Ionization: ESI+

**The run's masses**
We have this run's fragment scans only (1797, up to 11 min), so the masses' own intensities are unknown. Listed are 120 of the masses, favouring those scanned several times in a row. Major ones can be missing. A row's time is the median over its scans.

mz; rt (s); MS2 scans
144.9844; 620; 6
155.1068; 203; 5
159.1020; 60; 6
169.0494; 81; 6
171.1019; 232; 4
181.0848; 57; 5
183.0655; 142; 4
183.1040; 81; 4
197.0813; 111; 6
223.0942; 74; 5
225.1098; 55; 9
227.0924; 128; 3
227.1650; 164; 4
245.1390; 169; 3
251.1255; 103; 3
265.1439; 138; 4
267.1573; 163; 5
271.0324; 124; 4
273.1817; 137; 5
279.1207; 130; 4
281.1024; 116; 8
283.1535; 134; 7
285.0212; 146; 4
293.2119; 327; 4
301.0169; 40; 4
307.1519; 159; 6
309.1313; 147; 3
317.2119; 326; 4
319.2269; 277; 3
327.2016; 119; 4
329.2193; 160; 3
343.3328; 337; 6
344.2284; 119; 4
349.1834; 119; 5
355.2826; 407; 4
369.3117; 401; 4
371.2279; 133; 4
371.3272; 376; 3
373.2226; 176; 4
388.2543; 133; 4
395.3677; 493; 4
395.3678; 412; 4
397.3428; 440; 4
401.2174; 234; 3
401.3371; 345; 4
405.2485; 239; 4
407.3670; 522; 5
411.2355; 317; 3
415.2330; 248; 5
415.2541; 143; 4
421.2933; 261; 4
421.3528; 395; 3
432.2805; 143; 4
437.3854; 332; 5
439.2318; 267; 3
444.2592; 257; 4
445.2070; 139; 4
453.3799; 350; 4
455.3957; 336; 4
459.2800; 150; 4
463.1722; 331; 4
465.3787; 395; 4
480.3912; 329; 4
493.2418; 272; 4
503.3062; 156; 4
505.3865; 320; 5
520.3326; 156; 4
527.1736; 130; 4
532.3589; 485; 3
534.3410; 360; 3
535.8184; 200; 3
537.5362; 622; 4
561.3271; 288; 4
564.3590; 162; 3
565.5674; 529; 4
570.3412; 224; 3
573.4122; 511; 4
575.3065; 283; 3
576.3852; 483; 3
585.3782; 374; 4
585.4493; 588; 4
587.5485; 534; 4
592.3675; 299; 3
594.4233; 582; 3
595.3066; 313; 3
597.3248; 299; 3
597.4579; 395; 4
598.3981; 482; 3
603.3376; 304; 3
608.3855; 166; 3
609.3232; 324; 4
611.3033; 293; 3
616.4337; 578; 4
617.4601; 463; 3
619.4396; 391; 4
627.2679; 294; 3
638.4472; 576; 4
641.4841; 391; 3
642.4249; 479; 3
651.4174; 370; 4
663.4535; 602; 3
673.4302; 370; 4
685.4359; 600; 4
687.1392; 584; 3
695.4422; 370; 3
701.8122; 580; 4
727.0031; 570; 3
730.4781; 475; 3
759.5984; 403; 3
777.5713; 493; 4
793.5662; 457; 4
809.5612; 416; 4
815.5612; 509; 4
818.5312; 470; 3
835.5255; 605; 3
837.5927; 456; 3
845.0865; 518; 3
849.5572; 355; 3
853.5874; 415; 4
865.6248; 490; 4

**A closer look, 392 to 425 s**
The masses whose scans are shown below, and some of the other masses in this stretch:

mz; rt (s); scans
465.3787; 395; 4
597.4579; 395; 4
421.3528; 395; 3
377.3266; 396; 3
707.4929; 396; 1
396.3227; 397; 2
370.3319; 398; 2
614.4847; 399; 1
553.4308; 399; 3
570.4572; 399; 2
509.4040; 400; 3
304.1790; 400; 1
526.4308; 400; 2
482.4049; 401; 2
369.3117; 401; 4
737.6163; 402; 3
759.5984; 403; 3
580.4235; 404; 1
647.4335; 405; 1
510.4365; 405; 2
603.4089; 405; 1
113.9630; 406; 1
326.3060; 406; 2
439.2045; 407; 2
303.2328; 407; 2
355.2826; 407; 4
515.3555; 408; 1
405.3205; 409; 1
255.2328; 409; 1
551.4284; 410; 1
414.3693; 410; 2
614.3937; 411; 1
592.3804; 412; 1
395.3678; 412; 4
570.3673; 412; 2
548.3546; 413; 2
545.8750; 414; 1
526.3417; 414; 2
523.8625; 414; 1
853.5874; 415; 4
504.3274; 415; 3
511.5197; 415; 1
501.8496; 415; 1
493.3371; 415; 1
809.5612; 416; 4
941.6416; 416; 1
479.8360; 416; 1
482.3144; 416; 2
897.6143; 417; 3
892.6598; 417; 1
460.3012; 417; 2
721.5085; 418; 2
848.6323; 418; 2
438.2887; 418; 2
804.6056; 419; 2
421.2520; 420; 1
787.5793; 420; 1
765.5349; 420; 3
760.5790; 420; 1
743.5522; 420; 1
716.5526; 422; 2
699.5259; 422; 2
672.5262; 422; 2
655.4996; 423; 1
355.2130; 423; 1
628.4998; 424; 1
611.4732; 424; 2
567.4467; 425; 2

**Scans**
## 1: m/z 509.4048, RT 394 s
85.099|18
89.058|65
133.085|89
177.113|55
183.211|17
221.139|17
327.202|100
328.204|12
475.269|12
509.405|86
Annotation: Best ion formula, uncertain: C27H57O8+. A better scan would help confirm this.
Annotated peaks:
509.405 C27H57O8+ (precursor)
327.202 C14H31O8+
183.211 C13H27+

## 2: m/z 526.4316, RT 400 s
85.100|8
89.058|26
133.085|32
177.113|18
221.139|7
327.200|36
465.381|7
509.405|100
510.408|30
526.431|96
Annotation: Best ion formula, uncertain: C27H60NO8+. This ion alone may not settle the call.
Annotated peaks:
526.431 C27H60NO8+ (precursor)
509.405 C27H57O8+ (NH3 lost)
327.200 C14H31O8+

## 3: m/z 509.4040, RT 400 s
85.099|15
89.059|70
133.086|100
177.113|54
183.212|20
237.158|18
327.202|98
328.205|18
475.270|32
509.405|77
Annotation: Best ion formula, uncertain: C27H57O8+. A better scan would help confirm this.

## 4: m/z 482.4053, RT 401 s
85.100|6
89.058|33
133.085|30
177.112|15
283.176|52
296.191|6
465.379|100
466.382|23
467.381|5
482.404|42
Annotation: C25H56NO7+; most likely C25H52O7 as [M+NH4]+. No structure assigned. A better scan would help confirm this.
Annotated peaks:
482.404 C25H56NO7+ (precursor)
465.379 C25H53O7+ (NH3 lost)
Possible structures for C25H52O7 [M+NH4]+ (probability):
CCCCCCCCCCCCCOCCOCCOCCOCCOCCOCCO 20%
CCCCCCCCCCCC(C)OCCOCCOCCOCCOCCOCCO (in silico) 9%
something else 71%

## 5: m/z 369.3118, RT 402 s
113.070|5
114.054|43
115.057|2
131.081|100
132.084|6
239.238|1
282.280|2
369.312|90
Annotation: C21H41N2O3+; most likely C21H40N2O3 as [M+H]+. No structure assigned.
Annotated peaks:
369.312 C21H41N2O3+ (precursor)
131.081 C5H11N2O2+
114.054 C5H8NO2+
113.070 C5H9N2O+
Possible structures for C21H40N2O3 [M+H]+ (probability):
CCCCCCCCCCCCCCCC(=O)NCCN1CCOC1=O (in silico) 19%
something else 81%

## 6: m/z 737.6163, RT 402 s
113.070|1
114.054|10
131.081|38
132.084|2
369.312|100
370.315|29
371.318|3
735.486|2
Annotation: Appears at about the same time as scan 5, and together they fit one molecule, C21H40N2O3, as [M+H]+ there and [2M+H]+ here. The ion is then C42H81N4O6+.
Annotated peaks:
369.312 C21H41N2O3+
131.081 C5H11N2O2+
114.054 C5H8NO2+

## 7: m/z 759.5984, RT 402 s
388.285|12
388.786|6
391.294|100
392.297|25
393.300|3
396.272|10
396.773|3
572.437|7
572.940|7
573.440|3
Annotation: Elutes with scan 5, and the two masses fit one molecule, C21H40N2O3, as [M+H]+ there and [2M+Na]+ here. That would make the ion C42H80N4NaO6+.
Annotated peaks:
572.437 C32H59N3NaO4+
396.272 C20H39NNaO5+
388.285 C24H38NO3+

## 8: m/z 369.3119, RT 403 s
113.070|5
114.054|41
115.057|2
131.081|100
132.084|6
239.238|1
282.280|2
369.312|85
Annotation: C21H41N2O3+; most likely C21H40N2O3 as [M+H]+. No structure assigned.
Annotated peaks:
369.312 C21H41N2O3+ (precursor)
131.081 C5H11N2O2+
114.054 C5H8NO2+
113.070 C5H9N2O+
Possible structures for C21H40N2O3 [M+H]+ (probability):
CCCCCCCCCCCCCCCC(=O)NCCN1CCOC1=O (in silico) 19%
something else 81%

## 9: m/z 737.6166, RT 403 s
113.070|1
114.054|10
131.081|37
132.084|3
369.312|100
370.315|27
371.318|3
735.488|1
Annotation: Appears at about the same time as scan 5, and the two masses fit one molecule, C21H40N2O3, as [M+H]+ there and [2M+H]+ here. The ion is then C42H81N4O6+.
Annotated peaks:
369.312 C21H41N2O3+
131.081 C5H11N2O2+
114.054 C5H8NO2+

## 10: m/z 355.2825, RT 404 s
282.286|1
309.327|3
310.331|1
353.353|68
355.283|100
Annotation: Best ion formula, uncertain: C21H39O4+. A better scan would help confirm this.

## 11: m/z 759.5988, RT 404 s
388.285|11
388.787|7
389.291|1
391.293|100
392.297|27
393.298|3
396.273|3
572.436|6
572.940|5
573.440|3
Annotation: Comes out with scan 5, and together they fit one molecule, C21H40N2O3, as [M+H]+ there and [2M+Na]+ here. So this ion is probably C42H80N4NaO6+.
Annotated peaks:
388.285 C24H38NO3+

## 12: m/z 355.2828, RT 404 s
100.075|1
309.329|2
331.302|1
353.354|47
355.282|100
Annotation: Best ion formula, uncertain: C21H39O4+. A better scan would help confirm this.

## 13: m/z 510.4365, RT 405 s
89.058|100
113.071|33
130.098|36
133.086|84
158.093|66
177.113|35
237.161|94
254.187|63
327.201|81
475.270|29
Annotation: Small ions: 133.086 C6H13O3+, 113.071 C5H9N2O+. No formula scored well. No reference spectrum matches.

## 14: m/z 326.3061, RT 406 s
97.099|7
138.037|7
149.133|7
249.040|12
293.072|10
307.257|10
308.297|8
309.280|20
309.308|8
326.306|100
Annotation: Best ion formula, uncertain: C20H40NO2+.

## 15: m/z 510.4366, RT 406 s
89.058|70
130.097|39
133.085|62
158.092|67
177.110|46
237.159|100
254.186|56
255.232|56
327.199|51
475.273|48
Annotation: Best ion formula, uncertain: C27H60NO7+. The call may need more than this one scan.

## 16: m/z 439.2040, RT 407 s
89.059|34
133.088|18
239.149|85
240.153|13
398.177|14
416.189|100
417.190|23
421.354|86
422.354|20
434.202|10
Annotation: Small ions: 89.059 C4H9O2+. No formula scored well. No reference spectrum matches.

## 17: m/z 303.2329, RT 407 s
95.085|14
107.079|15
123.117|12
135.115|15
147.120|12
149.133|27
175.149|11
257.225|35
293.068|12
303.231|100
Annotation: Best ion formula, uncertain: C20H31O2+.

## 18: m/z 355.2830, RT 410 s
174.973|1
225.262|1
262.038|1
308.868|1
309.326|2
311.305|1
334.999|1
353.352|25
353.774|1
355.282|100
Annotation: Best ion formula, uncertain: C21H39O4+. A better scan would help confirm this.

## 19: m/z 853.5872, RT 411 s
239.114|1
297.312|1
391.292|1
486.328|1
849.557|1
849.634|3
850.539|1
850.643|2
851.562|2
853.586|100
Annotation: Best ion formula, uncertain: C42H86NaO15+. This ion alone may not settle the call.

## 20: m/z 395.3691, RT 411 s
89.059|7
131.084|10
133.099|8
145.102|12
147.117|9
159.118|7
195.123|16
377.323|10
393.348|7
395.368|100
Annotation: Composition C29H47+; not identified further. A better scan would help confirm this.

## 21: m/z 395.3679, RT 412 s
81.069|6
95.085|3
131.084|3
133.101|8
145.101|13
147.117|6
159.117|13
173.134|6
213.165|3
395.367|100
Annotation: Best ion formula, uncertain: C29H47+.
Annotated peaks:
395.367 C29H47+ (precursor)
159.117 C12H15+
147.117 C11H15+
145.101 C11H13+
133.101 C10H13+
95.085 C7H11+
Possible structures (probability):
Ikshusterol, CCC(CCC(C)C1CCC2C3C(O)C=C4CC(O)CCC4(C)C3CCC12C)C(C)C as [M+H-2H2O]+ 19%
Stigmast-4-ene-3,6-diol, CCC(CCC(C)C1CCC2C3CC(O)C4=CC(O)CCC4(C)C3CCC12C)C(C)C as [M+H-2H2O]+ 4%
CCC(CCC(C)C1CCC2C3C=CC4=CC=CCC4(C)C3CCC12C)C(C)C as [M+H]+ 4%
something else 73%

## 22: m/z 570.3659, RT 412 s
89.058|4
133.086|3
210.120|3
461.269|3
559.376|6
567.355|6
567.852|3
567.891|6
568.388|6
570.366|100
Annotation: Small ions: 133.086 C6H13O3+. No formula scored well. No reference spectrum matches.

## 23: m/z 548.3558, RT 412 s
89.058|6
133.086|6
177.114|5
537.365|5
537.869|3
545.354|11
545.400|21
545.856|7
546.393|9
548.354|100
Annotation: Small ions: 133.086 C6H13O3+. No formula scored well. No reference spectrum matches.

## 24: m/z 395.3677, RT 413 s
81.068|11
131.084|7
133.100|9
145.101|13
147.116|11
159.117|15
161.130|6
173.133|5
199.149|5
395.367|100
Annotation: Composition C29H47+; not identified further. A better scan would help confirm this.

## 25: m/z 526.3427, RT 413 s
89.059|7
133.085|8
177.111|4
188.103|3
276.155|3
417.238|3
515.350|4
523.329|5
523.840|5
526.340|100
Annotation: Small ions: 89.059 C4H9O2+. No formula scored well. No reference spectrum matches.

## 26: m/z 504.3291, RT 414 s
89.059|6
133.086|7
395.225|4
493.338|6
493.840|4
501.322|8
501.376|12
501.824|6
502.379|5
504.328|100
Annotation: Small ions: 133.086 C6H13O3+, 89.059 C4H9O2+. No formula scored well. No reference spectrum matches.

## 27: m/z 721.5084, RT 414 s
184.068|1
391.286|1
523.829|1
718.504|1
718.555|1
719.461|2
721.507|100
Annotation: Best ion formula, uncertain: C36H74NaO12+. This ion alone may not settle the call.

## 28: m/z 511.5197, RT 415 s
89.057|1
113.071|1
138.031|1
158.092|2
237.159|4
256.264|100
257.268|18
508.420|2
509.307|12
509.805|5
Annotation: Possibly a dimer of the ion at 256.264. Formula candidates: C32H67N2O2+, score 0.51. If right, neutral C32H66N2O2, [M+H]+. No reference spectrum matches.

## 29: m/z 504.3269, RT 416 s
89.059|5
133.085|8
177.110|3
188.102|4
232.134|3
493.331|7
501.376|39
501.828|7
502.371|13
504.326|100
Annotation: Small ions: 133.085 C6H13O3+, 89.059 C4H9O2+. No formula scored well. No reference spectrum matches.

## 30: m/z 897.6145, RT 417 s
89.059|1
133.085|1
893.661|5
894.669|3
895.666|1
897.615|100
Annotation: Best ion formula, uncertain: C44H90NaO16+. This ion alone may not settle the call.

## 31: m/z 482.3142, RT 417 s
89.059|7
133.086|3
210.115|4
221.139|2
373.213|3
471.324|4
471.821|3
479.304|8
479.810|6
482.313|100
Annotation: No formula scored well. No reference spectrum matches.

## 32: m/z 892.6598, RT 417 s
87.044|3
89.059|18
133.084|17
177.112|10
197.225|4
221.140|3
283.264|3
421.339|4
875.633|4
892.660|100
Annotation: Best ion formula, uncertain: C44H94NO16+. A better scan would help confirm this.
Annotated peaks:
892.660 C44H94NO16+ (precursor)
221.140 C13H19NO2+•
89.059 C4H9O2+
87.044 C4H7O2+

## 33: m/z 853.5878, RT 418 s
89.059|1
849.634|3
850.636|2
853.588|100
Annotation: Best ion formula, uncertain: C42H86NaO15+. This ion alone may not settle the call.

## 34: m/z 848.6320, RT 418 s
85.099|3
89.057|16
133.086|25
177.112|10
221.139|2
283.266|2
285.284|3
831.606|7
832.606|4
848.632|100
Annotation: Tentatively CCCCCCCCCCCCCCOCCOCCOCCOCCOCCOCCOCCOCCOCCOCCOCCOCCOCCOCCO or a related isomer (C42H86O15, [M+NH4]+).
Annotated peaks:
848.632 C42H90NO15+ (precursor)
831.606 C42H87O15+ (NH3 lost)
221.139 C10H21O5+
133.086 C6H13O3+
Possible structures for C42H86O15 [M+NH4]+ (probability):
CCCCCCCCCCCCCCOCCOCCOCCOCCOCCOCCOCCOCCOCCOCCOCCOCCOCCOCCO 38%
something else 62%

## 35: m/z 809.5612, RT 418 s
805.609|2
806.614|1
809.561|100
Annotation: Best ion formula, uncertain: C40H82NaO14+. This ion alone may not settle the call.

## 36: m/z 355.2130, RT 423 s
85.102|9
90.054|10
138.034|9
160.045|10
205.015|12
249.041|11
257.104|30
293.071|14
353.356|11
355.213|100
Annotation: No formula scored well. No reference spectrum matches.

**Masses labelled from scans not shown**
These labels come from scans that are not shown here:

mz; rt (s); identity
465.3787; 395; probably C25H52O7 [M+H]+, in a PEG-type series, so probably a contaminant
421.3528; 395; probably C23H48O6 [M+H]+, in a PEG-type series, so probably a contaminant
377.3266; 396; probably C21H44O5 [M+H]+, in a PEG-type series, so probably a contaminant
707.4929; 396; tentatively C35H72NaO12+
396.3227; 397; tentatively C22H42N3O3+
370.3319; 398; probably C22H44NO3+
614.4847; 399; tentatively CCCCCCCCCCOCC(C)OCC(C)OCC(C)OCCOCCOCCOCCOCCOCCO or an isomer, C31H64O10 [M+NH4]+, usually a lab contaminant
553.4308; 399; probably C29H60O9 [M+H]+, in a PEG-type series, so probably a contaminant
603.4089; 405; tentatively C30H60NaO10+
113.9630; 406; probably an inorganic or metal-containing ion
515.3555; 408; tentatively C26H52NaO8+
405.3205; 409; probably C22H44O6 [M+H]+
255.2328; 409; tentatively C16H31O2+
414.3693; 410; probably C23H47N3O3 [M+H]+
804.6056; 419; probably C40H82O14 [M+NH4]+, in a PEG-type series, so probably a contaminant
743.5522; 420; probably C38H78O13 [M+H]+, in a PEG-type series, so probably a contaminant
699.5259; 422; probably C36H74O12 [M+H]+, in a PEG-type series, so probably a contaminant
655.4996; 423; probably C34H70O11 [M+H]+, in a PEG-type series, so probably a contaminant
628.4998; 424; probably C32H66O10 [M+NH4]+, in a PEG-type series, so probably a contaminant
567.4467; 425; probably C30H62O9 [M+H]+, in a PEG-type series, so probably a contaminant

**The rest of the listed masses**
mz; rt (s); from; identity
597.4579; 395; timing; probably [M+H]+ of the molecule that gives 614.4847 (C31H64O10), usually a lab contaminant
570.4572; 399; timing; probably [M+NH4]+ of the molecule that gives 553.4308 (C29H60O9), in a PEG-type series, so probably a contaminant
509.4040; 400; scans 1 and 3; tentatively C27H57O8+, in a PEG-type series, so probably a contaminant
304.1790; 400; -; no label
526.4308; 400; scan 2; tentatively C27H60NO8+
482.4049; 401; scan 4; probably C25H52O7 [M+NH4]+
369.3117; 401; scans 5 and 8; probably C21H40N2O3 [M+H]+
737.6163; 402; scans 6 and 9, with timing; probably [2M+H]+ of the molecule that gives 369.3117 (C21H40N2O3)
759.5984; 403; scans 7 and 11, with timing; probably [2M+Na]+ of the molecule that gives 369.3117 (C21H40N2O3)
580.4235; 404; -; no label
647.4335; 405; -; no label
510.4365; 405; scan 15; tentatively C27H60NO7+
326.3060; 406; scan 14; tentatively C20H40NO2+
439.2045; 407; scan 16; no label
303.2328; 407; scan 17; tentatively C20H31O2+
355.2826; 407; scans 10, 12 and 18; tentatively C21H39O4+
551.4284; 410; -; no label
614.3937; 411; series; likely a PEG-type polymer or detergent, in a series with steps of C2H4O
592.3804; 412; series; likely a PEG-type polymer or detergent, in a series with steps of C2H4O
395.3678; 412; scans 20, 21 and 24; probably C29H47+
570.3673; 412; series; likely a PEG-type polymer or detergent, in a series with steps of C2H4O
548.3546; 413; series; likely a PEG-type polymer or detergent, in a series with steps of C2H4O
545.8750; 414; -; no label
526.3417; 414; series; likely a PEG-type polymer or detergent, in a series with steps of C2H4O
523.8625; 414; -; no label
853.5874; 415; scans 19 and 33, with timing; probably [M+Na]+ of the molecule that gives 848.6323 (C42H86O15), usually a lab contaminant
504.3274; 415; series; likely a PEG-type polymer or detergent, in a series with steps of C2H4O
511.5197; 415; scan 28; no label
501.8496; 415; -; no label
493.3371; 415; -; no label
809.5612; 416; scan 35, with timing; probably [M+Na]+ of the molecule that gives 804.6056 (C40H82O14), in a PEG-type series, so probably a contaminant
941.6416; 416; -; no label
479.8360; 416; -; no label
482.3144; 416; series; likely a PEG-type polymer or detergent, in a series with steps of C2H4O
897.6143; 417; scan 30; tentatively C44H90NaO16+
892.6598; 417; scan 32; tentatively C44H94NO16+, in a PEG-type series, so probably a contaminant
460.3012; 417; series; likely a PEG-type polymer or detergent, in a series with steps of C2H4O
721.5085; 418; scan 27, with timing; probably [M+Na]+ of the molecule that gives 699.5259 (C36H74O12), in a PEG-type series, so probably a contaminant
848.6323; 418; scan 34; tentatively CCCCCCCCCCCCCCOCCOCCOCCOCCOCCOCCOCCOCCOCCOCCOCCOCCOCCOCCO or an isomer, C42H86O15 [M+NH4]+, usually a lab contaminant
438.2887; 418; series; likely a PEG-type polymer or detergent, in a series with steps of C2H4O
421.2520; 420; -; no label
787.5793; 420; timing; probably [M+H]+ of the molecule that gives 804.6056 (C40H82O14), in a PEG-type series, so probably a contaminant
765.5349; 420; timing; probably [M+Na]+ of the molecule that gives 743.5522 (C38H78O13), in a PEG-type series, so probably a contaminant
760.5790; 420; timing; probably [M+NH4]+ of the molecule that gives 743.5522 (C38H78O13), in a PEG-type series, so probably a contaminant
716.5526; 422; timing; probably [M+NH4]+ of the molecule that gives 699.5259 (C36H74O12), in a PEG-type series, so probably a contaminant
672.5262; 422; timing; probably [M+NH4]+ of the molecule that gives 655.4996 (C34H70O11), in a PEG-type series, so probably a contaminant
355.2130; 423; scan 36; no label
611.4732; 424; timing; probably [M+H]+ of the molecule that gives 628.4998 (C32H66O10), in a PEG-type series, so probably a contaminant

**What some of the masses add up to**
- At 399 s, 2 masses probably come from one molecule, tentatively CCCCCCCCCCOCC(C)OCC(C)OCC(C)OCCOCCOCCOCCOCCOCCO or an isomer (C31H64O10), usually a lab contaminant: 614.4847 [M+NH4]+ and 597.4579 [M+H]+.
- At 399 s, 2 masses probably come from one molecule, C29H60O9, in a PEG-type series, so probably a contaminant: 553.4308 [M+H]+ and 570.4572 [M+NH4]+.
- At 401 s, 3 masses probably come from one molecule, C21H40N2O3: 369.3117 [M+H]+, 737.6163 [2M+H]+ and 759.5984 [2M+Na]+.
- At 418 s, 2 masses probably come from one molecule, tentatively CCCCCCCCCCCCCCOCCOCCOCCOCCOCCOCCOCCOCCOCCOCCOCCOCCOCCOCCO or an isomer (C42H86O15), usually a lab contaminant: 848.6323 [M+NH4]+ and 853.5874 [M+Na]+.
- At 419 s, 3 masses probably come from one molecule, C40H82O14, in a PEG-type series, so probably a contaminant: 804.6056 [M+NH4]+, 787.5793 [M+H]+ and 809.5612 [M+Na]+.
- At 420 s, 3 masses probably come from one molecule, C38H78O13, in a PEG-type series, so probably a contaminant: 743.5522 [M+H]+, 765.5349 [M+Na]+ and 760.5790 [M+NH4]+.
- At 422 s, 3 masses probably come from one molecule, C36H74O12, in a PEG-type series, so probably a contaminant: 699.5259 [M+H]+, 721.5085 [M+Na]+ and 716.5526 [M+NH4]+.
- At 423 s, 2 masses probably come from one molecule, C34H70O11, in a PEG-type series, so probably a contaminant: 655.4996 [M+H]+ and 672.5262 [M+NH4]+.
- At 424 s, 2 masses probably come from one molecule, C32H66O10, in a PEG-type series, so probably a contaminant: 628.4998 [M+NH4]+ and 611.4732 [M+H]+.